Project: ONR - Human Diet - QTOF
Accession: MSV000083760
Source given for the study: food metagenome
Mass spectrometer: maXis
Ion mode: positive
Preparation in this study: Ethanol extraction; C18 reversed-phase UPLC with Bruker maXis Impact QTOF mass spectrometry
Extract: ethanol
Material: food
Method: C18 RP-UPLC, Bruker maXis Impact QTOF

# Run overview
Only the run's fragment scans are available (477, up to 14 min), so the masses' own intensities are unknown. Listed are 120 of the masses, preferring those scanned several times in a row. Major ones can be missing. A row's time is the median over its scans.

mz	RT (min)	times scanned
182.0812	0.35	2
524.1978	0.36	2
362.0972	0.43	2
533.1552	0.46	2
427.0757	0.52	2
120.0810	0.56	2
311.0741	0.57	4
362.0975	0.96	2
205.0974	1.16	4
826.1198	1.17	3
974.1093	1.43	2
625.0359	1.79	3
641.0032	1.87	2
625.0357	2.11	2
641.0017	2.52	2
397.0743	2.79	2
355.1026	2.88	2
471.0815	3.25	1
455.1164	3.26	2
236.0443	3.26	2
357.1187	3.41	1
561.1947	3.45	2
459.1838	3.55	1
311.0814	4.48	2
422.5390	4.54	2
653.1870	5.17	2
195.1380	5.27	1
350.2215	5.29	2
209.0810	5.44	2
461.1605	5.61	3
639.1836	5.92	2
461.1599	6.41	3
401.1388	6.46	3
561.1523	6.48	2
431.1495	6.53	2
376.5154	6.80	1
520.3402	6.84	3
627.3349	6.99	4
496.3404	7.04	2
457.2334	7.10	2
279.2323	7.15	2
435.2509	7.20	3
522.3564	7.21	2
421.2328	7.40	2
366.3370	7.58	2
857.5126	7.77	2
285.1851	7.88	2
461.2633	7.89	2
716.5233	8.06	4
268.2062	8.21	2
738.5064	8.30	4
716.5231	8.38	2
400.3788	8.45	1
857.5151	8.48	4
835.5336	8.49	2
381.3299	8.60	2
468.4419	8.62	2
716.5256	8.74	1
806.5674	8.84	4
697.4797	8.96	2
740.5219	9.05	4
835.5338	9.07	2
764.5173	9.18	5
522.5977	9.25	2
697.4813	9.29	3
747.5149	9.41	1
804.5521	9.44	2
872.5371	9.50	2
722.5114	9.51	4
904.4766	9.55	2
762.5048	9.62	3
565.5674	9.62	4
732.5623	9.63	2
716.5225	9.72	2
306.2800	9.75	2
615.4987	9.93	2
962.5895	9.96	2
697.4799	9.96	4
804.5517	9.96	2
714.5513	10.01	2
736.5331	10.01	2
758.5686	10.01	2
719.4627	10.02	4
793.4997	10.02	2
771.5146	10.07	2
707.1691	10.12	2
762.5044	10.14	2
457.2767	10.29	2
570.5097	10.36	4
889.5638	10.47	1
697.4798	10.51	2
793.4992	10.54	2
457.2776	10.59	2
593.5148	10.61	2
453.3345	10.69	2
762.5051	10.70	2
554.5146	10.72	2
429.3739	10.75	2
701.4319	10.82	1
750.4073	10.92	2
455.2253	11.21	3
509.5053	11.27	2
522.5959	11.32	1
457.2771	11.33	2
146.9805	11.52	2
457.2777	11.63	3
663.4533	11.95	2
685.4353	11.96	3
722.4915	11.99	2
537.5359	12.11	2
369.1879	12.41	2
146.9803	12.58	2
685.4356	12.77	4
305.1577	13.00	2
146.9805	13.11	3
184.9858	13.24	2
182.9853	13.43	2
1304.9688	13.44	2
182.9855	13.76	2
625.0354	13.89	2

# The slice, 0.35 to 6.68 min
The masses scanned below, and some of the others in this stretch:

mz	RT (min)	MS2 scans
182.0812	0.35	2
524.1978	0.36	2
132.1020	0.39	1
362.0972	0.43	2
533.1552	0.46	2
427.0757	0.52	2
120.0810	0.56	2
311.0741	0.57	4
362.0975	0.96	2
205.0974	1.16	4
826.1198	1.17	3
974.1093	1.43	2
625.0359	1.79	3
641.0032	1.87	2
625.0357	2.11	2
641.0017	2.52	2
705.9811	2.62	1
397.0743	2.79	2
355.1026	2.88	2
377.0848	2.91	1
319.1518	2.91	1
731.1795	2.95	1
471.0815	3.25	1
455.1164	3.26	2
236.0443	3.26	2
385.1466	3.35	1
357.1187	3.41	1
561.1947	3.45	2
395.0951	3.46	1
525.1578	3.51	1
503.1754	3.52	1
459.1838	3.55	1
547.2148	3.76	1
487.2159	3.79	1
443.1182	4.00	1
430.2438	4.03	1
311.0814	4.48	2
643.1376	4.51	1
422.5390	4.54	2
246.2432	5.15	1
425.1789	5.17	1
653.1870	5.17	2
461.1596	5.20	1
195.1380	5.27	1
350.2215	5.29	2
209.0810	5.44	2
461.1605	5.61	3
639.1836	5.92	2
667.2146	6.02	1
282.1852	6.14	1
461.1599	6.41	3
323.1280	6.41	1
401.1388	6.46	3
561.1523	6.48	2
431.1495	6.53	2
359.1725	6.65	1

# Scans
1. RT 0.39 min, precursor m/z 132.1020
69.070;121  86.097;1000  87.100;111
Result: [M+H]+ of C6H13NO2; a weak lead is Leucine, CC(C)CC(N)C(=O)O or something close to it. Estimated probability 0.56. Class: Carboxylic acids and derivatives.
Peak formulas, by exact mass:
69.070 C5H9+
86.097 C5H12N+

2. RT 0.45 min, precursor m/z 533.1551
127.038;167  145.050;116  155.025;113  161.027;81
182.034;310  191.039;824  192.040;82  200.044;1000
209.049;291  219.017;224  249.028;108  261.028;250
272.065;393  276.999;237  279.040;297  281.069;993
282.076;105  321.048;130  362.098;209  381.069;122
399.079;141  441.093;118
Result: Neutral losses: C12H20O10 to 209.049. Small ions: 145.050 C6H9O4+.

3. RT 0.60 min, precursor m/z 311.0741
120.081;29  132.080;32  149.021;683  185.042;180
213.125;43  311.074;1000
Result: C12H16NaO8+; most likely C12H16O8 as [M+Na]+. No structure assigned. This scan alone may not settle the call. Estimated probability 0.82.
Peak formulas, by exact mass:
149.021 C6H6NaO3+
185.042 C6H10NaO5+
311.074 precursor
Structure candidates for C12H16O8 [M+Na]+, most likely first:
Cc1occc(=O)c1OC1OC(CO)C(O)C(O)C1O, p=12%
Glucosylisomaltol, CC(=O)c1occc1OC1OC(CO)C(O)C(O)C1O, p=4%
something else, p=84%

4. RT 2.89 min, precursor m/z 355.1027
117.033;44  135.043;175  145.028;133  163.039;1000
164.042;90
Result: [M+H]+, C16H18O9, O=C(C=Cc1ccc(O)c(O)c1)OC1CC(O)(C(=O)O)CC(O)C1O, Chlorogenic Acid [level 2] The isomer Cryptochlorogenic acid (O=C(C=Cc1ccc(O)c(O)c1)OC1C(O)CC(O)(C(=O)O)CC1O) fits about as well.
Peak formulas, by exact mass:
117.033 C8H5O+
135.043 C8H7O2+
163.039 C9H7O3+

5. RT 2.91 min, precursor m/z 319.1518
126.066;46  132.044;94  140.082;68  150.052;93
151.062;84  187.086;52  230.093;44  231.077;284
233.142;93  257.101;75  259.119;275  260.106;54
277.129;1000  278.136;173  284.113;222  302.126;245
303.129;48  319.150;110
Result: Best ion formula, uncertain: C14H19N6O3+. Estimated probability 0.77.
Peak formulas, by exact mass:
126.066 C5H8N3O+
132.044 C8H6NO+
140.082 C6H10N3O+
151.062 C6H7N4O+
187.086 C11H11N2O+
230.093 C12H12N3O2+
231.077 C12H11N2O3+
259.119 C13H15N4O2+
277.129 C13H17N4O3+
302.126 C14H16N5O3+
319.150 precursor

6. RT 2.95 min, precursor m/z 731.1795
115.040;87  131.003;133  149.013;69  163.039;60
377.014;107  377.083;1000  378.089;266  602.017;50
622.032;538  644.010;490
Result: Appears at about the same time as scan 4, and the two masses fit one molecule, C16H18O9, as [M+H]+ there and [2M+Na]+ here. The ion is then C32H36NaO18+.

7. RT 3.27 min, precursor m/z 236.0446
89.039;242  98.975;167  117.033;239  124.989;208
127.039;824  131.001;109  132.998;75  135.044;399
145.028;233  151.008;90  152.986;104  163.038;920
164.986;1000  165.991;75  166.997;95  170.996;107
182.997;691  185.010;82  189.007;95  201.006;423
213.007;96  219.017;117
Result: Small ions: 127.039 C6H7O3+, 89.039 C7H5+.

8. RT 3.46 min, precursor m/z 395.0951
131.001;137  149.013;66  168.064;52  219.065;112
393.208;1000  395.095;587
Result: Best ion formula, uncertain: C16H20NaO10+. This ion alone may not settle the call. Much of the strong signal is not assigned to this ion.

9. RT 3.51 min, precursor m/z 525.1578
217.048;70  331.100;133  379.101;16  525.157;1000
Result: C22H30NaO13+; most likely C22H30O13 as [M+Na]+. No structure assigned. Estimated probability 0.76.
Peak formulas, by exact mass:
217.048 C10H10NaO4+
331.100 C12H20NaO9+
379.101 C16H20NaO9+
525.157 precursor
Structure candidates for C22H30O13 [M+Na]+, most likely first:
Clemomandshuricoside B, COc1cc(C=CC(=O)OC2OC(COC3OC(C)C(O)C(O)C3O)C(O)C(O)C2O)ccc1O, p=19%
COc1cc(C=CC(=O)O)ccc1OC1OC(COC2OC(C)C(O)C(O)C2O)C(O)C(O)C1O (in silico), p=9%
C=CC(=O)c1c(O)cc(OC2OC(COC3OC(C)C(O)C(O)C3O)C(O)C(O)C2O)cc1OC, p=6%
something else, p=66%

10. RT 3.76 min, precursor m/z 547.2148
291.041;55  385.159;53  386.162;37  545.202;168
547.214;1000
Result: Best ion formula, uncertain: C26H36NaO11+. This scan alone may not settle the call.

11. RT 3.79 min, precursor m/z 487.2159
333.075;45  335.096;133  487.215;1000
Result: Ion formula C21H36NaO11+; adduct and structure open.

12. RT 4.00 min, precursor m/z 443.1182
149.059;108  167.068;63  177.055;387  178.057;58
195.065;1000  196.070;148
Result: C19H23O12+; most likely C19H22O12 as [M+H]+. No structure assigned. Estimated probability 0.85.
Peak formulas, by exact mass:
149.059 C9H9O2+
177.055 C10H9O3+
195.065 C10H11O4+
Structure candidates for C19H22O12 [M+H]+, most likely first:
C=CC1C2=CCOC(=O)C2=COC1OC1OC(COC(=O)CC(=O)O)C(O)C(O)C1O (in silico), p=20%
something else, p=80%

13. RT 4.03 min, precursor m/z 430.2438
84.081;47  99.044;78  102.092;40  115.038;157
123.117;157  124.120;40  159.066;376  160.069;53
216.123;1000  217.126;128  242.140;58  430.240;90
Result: Likely COC(=O)CCC(=O)OCCN1C(C)(C)CC(OC(=O)CCC(=O)OC)CC1(C)C (C21H35NO8, [M+H]+). Estimated probability 0.78.
Peak formulas, by exact mass:
84.081 C5H10N+ tetrahydropyridinium (piperidine type)
99.044 C5H7O2+
102.092 C5H12NO+
115.038 C5H7O3+ from *C(=O)CCC(=O)OC
123.117 C9H15+
159.066 C7H11O4+ from *CCOC(=O)CCC(=O)OC
216.123 C10H18NO4+
430.240 precursor
Structure candidates for C21H35NO8 [M+H]+, most likely first:
COC(=O)CCC(=O)OCCN1C(C)(C)CC(OC(=O)CCC(=O)OC)CC1(C)C, p=78%
something else, p=22%

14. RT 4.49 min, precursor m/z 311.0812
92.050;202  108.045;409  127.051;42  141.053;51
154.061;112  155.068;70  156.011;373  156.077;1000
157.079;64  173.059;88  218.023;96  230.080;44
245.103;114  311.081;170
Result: Likely Sulfadimethoxine, COc1cc(NS(=O)(=O)c2ccc(N)cc2)nc(OC)n1 (C12H14N4O4S, [M+H]+). Estimated probability 0.79. Class: Benzene and substituted derivatives.
Peak formulas, by exact mass:
92.050 C6H6N+ from *c1ccc(N)cc1
108.045 C6H6NO+
127.051 C5H7N2O2+
154.061 C6H8N3O2+ from *Nc1cc(OC)nc(OC)n1
156.011 C6H6NO2S+ from *S(=O)(=O)c1ccc(N)cc1
156.077 C6H10N3O2+ from *Nc1cc(OC)nc(OC)n1
218.023 C6H8N3O4S+ from *S(=O)(=O)Nc1cc(OC)nc(OC)n1
245.103 C12H13N4O2+
311.081 precursor
Structure candidates for C12H14N4O4S [M+H]+, most likely first:
Sulfadimethoxine, COc1cc(NS(=O)(=O)c2ccc(N)cc2)nc(OC)n1, p=79%
sulphamoprine, COc1cc(OC)nc(NS(=O)(=O)c2ccc(N)cc2)n1, p=9%
Sulfadoxine, COc1ncnc(NS(=O)(=O)c2ccc(N)cc2)c1OC, p=5%
something else, p=7%

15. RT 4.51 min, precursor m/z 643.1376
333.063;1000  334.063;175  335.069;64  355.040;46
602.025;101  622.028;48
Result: Comes out with scan 14, and the two masses fit one molecule, C12H14N4O4S, as [M+H]+ there and [2M+Na]+ here. So this ion is probably C24H28N8NaO8S2+.

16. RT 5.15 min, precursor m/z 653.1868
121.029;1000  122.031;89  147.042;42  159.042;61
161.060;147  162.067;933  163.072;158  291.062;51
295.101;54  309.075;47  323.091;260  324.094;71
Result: Best ion formula, uncertain: C33H33O14+. Estimated probability 0.80.
Peak formulas, by exact mass:
121.029 C7H5O2+
161.060 C10H9O2+
162.067 C10H10O2+•
309.075 C18H13O5+
323.091 C19H15O5+

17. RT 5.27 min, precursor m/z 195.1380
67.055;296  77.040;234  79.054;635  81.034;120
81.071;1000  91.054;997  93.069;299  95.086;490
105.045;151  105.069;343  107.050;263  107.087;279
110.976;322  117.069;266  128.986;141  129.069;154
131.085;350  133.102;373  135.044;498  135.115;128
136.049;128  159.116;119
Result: Best ion formula, uncertain: C12H19O2+. This spectrum alone may not be enough to confirm it. Estimated probability 0.72.
Peak formulas, by exact mass:
77.040 C6H5+
79.054 C6H7+
81.034 C5H5O+
81.071 C6H9+
91.054 C7H7+
93.069 C7H9+
95.086 C7H11+
105.069 C8H9+
107.050 C7H7O+
107.087 C8H11+
117.069 C9H9+
129.069 C10H9+
131.085 C10H11+

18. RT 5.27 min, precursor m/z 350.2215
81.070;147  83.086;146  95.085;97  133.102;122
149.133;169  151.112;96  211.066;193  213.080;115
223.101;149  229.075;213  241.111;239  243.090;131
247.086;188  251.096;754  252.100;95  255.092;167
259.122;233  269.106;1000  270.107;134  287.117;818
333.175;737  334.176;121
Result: Small ions: 151.112 C10H15O+, 149.133 C11H17+, 95.085 C7H11+, 83.086 C6H11+, 81.070 C6H9+.

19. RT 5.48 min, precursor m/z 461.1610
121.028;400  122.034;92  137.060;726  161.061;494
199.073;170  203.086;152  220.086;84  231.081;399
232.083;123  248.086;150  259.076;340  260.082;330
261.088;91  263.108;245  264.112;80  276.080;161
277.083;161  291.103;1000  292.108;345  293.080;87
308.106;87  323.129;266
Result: C27H25O7+; most likely C27H24O7 as [M+H]+. No structure assigned. Estimated probability 0.76.
Peak formulas, by exact mass:
121.028 C7H5O2+
137.060 C8H9O2+
161.061 C10H9O2+
203.086 C16H11+
231.081 C17H11O+
259.076 C18H11O2+
263.108 C18H15O2+
291.103 C19H15O3+
293.080 C18H13O4+
323.129 C20H19O4+

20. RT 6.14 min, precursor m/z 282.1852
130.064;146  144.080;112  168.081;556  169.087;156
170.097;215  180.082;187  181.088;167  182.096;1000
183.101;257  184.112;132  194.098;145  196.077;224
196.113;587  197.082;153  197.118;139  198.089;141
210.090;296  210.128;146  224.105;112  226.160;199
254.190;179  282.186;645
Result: C19H24NO+; most likely C19H23NO as [M+H]+. No structure assigned. Estimated probability 0.85.
Peak formulas, by exact mass:
130.064 C9H8N+
144.080 C10H10N+
168.081 C12H10N+
170.097 C12H12N+
180.082 C13H10N+
181.088 C13H11N+•
182.096 C13H12N+
184.112 C13H14N+
196.077 C13H10NO+
196.113 C14H14N+
210.128 C15H16N+
226.160 C16H20N+
254.190 C18H24N+
282.186 precursor

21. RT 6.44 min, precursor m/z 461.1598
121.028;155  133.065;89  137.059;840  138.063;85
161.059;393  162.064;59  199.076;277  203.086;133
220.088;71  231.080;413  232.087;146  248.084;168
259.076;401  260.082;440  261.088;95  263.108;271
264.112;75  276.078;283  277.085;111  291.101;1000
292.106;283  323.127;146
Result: C27H25O7+; most likely C27H24O7 as [M+H]+. No structure assigned. Estimated probability 0.76.
Peak formulas, by exact mass:
121.028 C7H5O2+
133.065 C9H9O+
137.059 C8H9O2+
161.059 C10H9O2+
199.076 C13H11O2+
203.086 C16H11+
248.084 C17H12O2+•
259.076 C18H11O2+
263.108 C18H15O2+
276.078 C18H12O3+•
291.101 C19H15O3+
323.127 C20H19O4+

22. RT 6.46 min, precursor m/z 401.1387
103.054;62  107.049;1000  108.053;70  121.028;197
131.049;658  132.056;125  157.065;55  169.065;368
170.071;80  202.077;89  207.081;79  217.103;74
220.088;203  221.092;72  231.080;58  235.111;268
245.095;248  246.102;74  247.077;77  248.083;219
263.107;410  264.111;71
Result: Best ion formula, uncertain: C25H21O5+. Estimated probability 0.69.
Peak formulas, by exact mass:
103.054 C8H7+
107.049 C7H7O+
121.028 C7H5O2+
131.049 C9H7O+
157.065 C11H9O+
169.065 C12H9O+
207.081 C15H11O+
220.088 C16H12O+•
231.080 C17H11O+
235.111 C17H15O+
245.095 C18H13O+
248.083 C17H12O2+•
263.107 C18H15O2+

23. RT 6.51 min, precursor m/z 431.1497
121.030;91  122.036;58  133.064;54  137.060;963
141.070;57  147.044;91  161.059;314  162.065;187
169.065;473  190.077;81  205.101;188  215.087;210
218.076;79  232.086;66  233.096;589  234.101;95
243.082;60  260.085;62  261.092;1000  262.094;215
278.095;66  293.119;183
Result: C26H23O6+; most likely C26H22O6 as [M+H]+. No structure assigned. Estimated probability 0.80.
Peak formulas, by exact mass:
133.064 C9H9O+
137.060 C8H9O2+
141.070 C11H9+
147.044 C9H7O2+
161.059 C10H9O2+
169.065 C12H9O+
205.101 C16H13+
233.096 C17H13O+
261.092 C18H13O2+
Structure candidates for C26H22O6 [M+H]+, most likely first:
C=C1c2cc(C=CCOC(=O)c3ccc(O)cc3)ccc2OC1c1ccc(O)c(OC)c1 (in silico), p=13%
something else, p=87%

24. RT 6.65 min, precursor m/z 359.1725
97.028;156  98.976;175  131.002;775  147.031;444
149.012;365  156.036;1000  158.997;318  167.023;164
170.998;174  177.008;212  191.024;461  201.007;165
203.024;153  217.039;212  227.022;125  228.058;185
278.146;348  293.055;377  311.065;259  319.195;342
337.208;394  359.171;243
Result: Small ions: 97.028 C5H5O2+.

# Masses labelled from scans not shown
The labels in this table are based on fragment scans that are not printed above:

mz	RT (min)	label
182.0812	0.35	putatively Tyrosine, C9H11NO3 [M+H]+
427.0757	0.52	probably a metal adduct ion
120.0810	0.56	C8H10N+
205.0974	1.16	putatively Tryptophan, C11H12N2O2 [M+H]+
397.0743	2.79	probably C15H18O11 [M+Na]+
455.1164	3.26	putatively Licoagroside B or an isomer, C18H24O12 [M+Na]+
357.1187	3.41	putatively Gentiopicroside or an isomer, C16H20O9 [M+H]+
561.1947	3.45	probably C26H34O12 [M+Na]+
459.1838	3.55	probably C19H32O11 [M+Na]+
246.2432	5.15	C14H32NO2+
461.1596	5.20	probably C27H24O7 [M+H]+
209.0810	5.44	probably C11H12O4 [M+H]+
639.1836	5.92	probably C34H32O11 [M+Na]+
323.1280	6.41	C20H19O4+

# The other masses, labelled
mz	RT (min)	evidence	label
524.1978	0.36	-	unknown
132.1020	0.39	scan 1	tentatively Leucine or an isomer, C6H13NO2 [M+H]+
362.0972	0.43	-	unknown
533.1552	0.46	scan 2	unknown
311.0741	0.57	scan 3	probably C12H16O8 [M+Na]+
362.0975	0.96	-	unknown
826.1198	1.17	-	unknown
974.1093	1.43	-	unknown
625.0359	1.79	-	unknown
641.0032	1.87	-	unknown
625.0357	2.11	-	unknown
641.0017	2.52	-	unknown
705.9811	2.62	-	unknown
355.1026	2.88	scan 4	putatively Chlorogenic Acid or an isomer, C16H18O9 [M+H]+
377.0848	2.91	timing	probably [M+Na]+ of the molecule that gives 355.1026 (putatively Chlorogenic Acid or an isomer)
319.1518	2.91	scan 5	tentatively C14H19N6O3+
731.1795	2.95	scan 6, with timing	probably [2M+Na]+ of the molecule that gives 355.1026 (putatively Chlorogenic Acid or an isomer)
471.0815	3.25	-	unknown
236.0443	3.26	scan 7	unknown
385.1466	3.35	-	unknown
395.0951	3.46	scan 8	tentatively C16H20NaO10+ (the spectrum may be mixed)
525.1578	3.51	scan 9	probably C22H30O13 [M+Na]+
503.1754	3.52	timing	probably [M+H]+ of the molecule that gives 525.1578 (C22H30O13)
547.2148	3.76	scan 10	tentatively C26H36NaO11+
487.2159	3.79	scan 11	probably C21H36NaO11+
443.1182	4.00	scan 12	probably C19H22O12 [M+H]+
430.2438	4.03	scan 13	likely COC(=O)CCC(=O)OCCN1C(C)(C)CC(OC(=O)CCC(=O)OC)CC1(C)C, C21H35NO8 [M+H]+, usually a lab contaminant
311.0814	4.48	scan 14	likely Sulfadimethoxine, C12H14N4O4S [M+H]+, often an added standard
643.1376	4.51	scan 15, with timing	probably [2M+Na]+ of the molecule that gives 311.0814 (likely Sulfadimethoxine), often an added standard
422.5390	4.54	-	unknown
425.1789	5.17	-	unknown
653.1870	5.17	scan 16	tentatively C33H33O14+
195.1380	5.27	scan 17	tentatively C12H19O2+
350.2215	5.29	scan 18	unknown
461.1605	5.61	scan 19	probably C27H24O7 [M+H]+
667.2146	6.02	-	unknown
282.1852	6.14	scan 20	probably C19H23NO [M+H]+
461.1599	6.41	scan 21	probably C27H24O7 [M+H]+
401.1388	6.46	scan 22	tentatively C25H21O5+
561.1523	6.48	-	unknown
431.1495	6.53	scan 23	probably C26H22O6 [M+H]+
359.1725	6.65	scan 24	unknown

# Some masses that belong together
- At 2.88 min, 3 masses probably come from one molecule, putatively Chlorogenic Acid or an isomer (C16H18O9): 355.1026 [M+H]+, 377.0848 [M+Na]+ and 731.1795 [2M+Na]+.
- At 3.51 min, 2 masses probably come from one molecule, C22H30O13: 525.1578 [M+Na]+ and 503.1754 [M+H]+.
- At 4.48 min, 2 masses probably come from one molecule, likely Sulfadimethoxine (C12H14N4O4S), often an added standard: 311.0814 [M+H]+ and 643.1376 [2M+Na]+.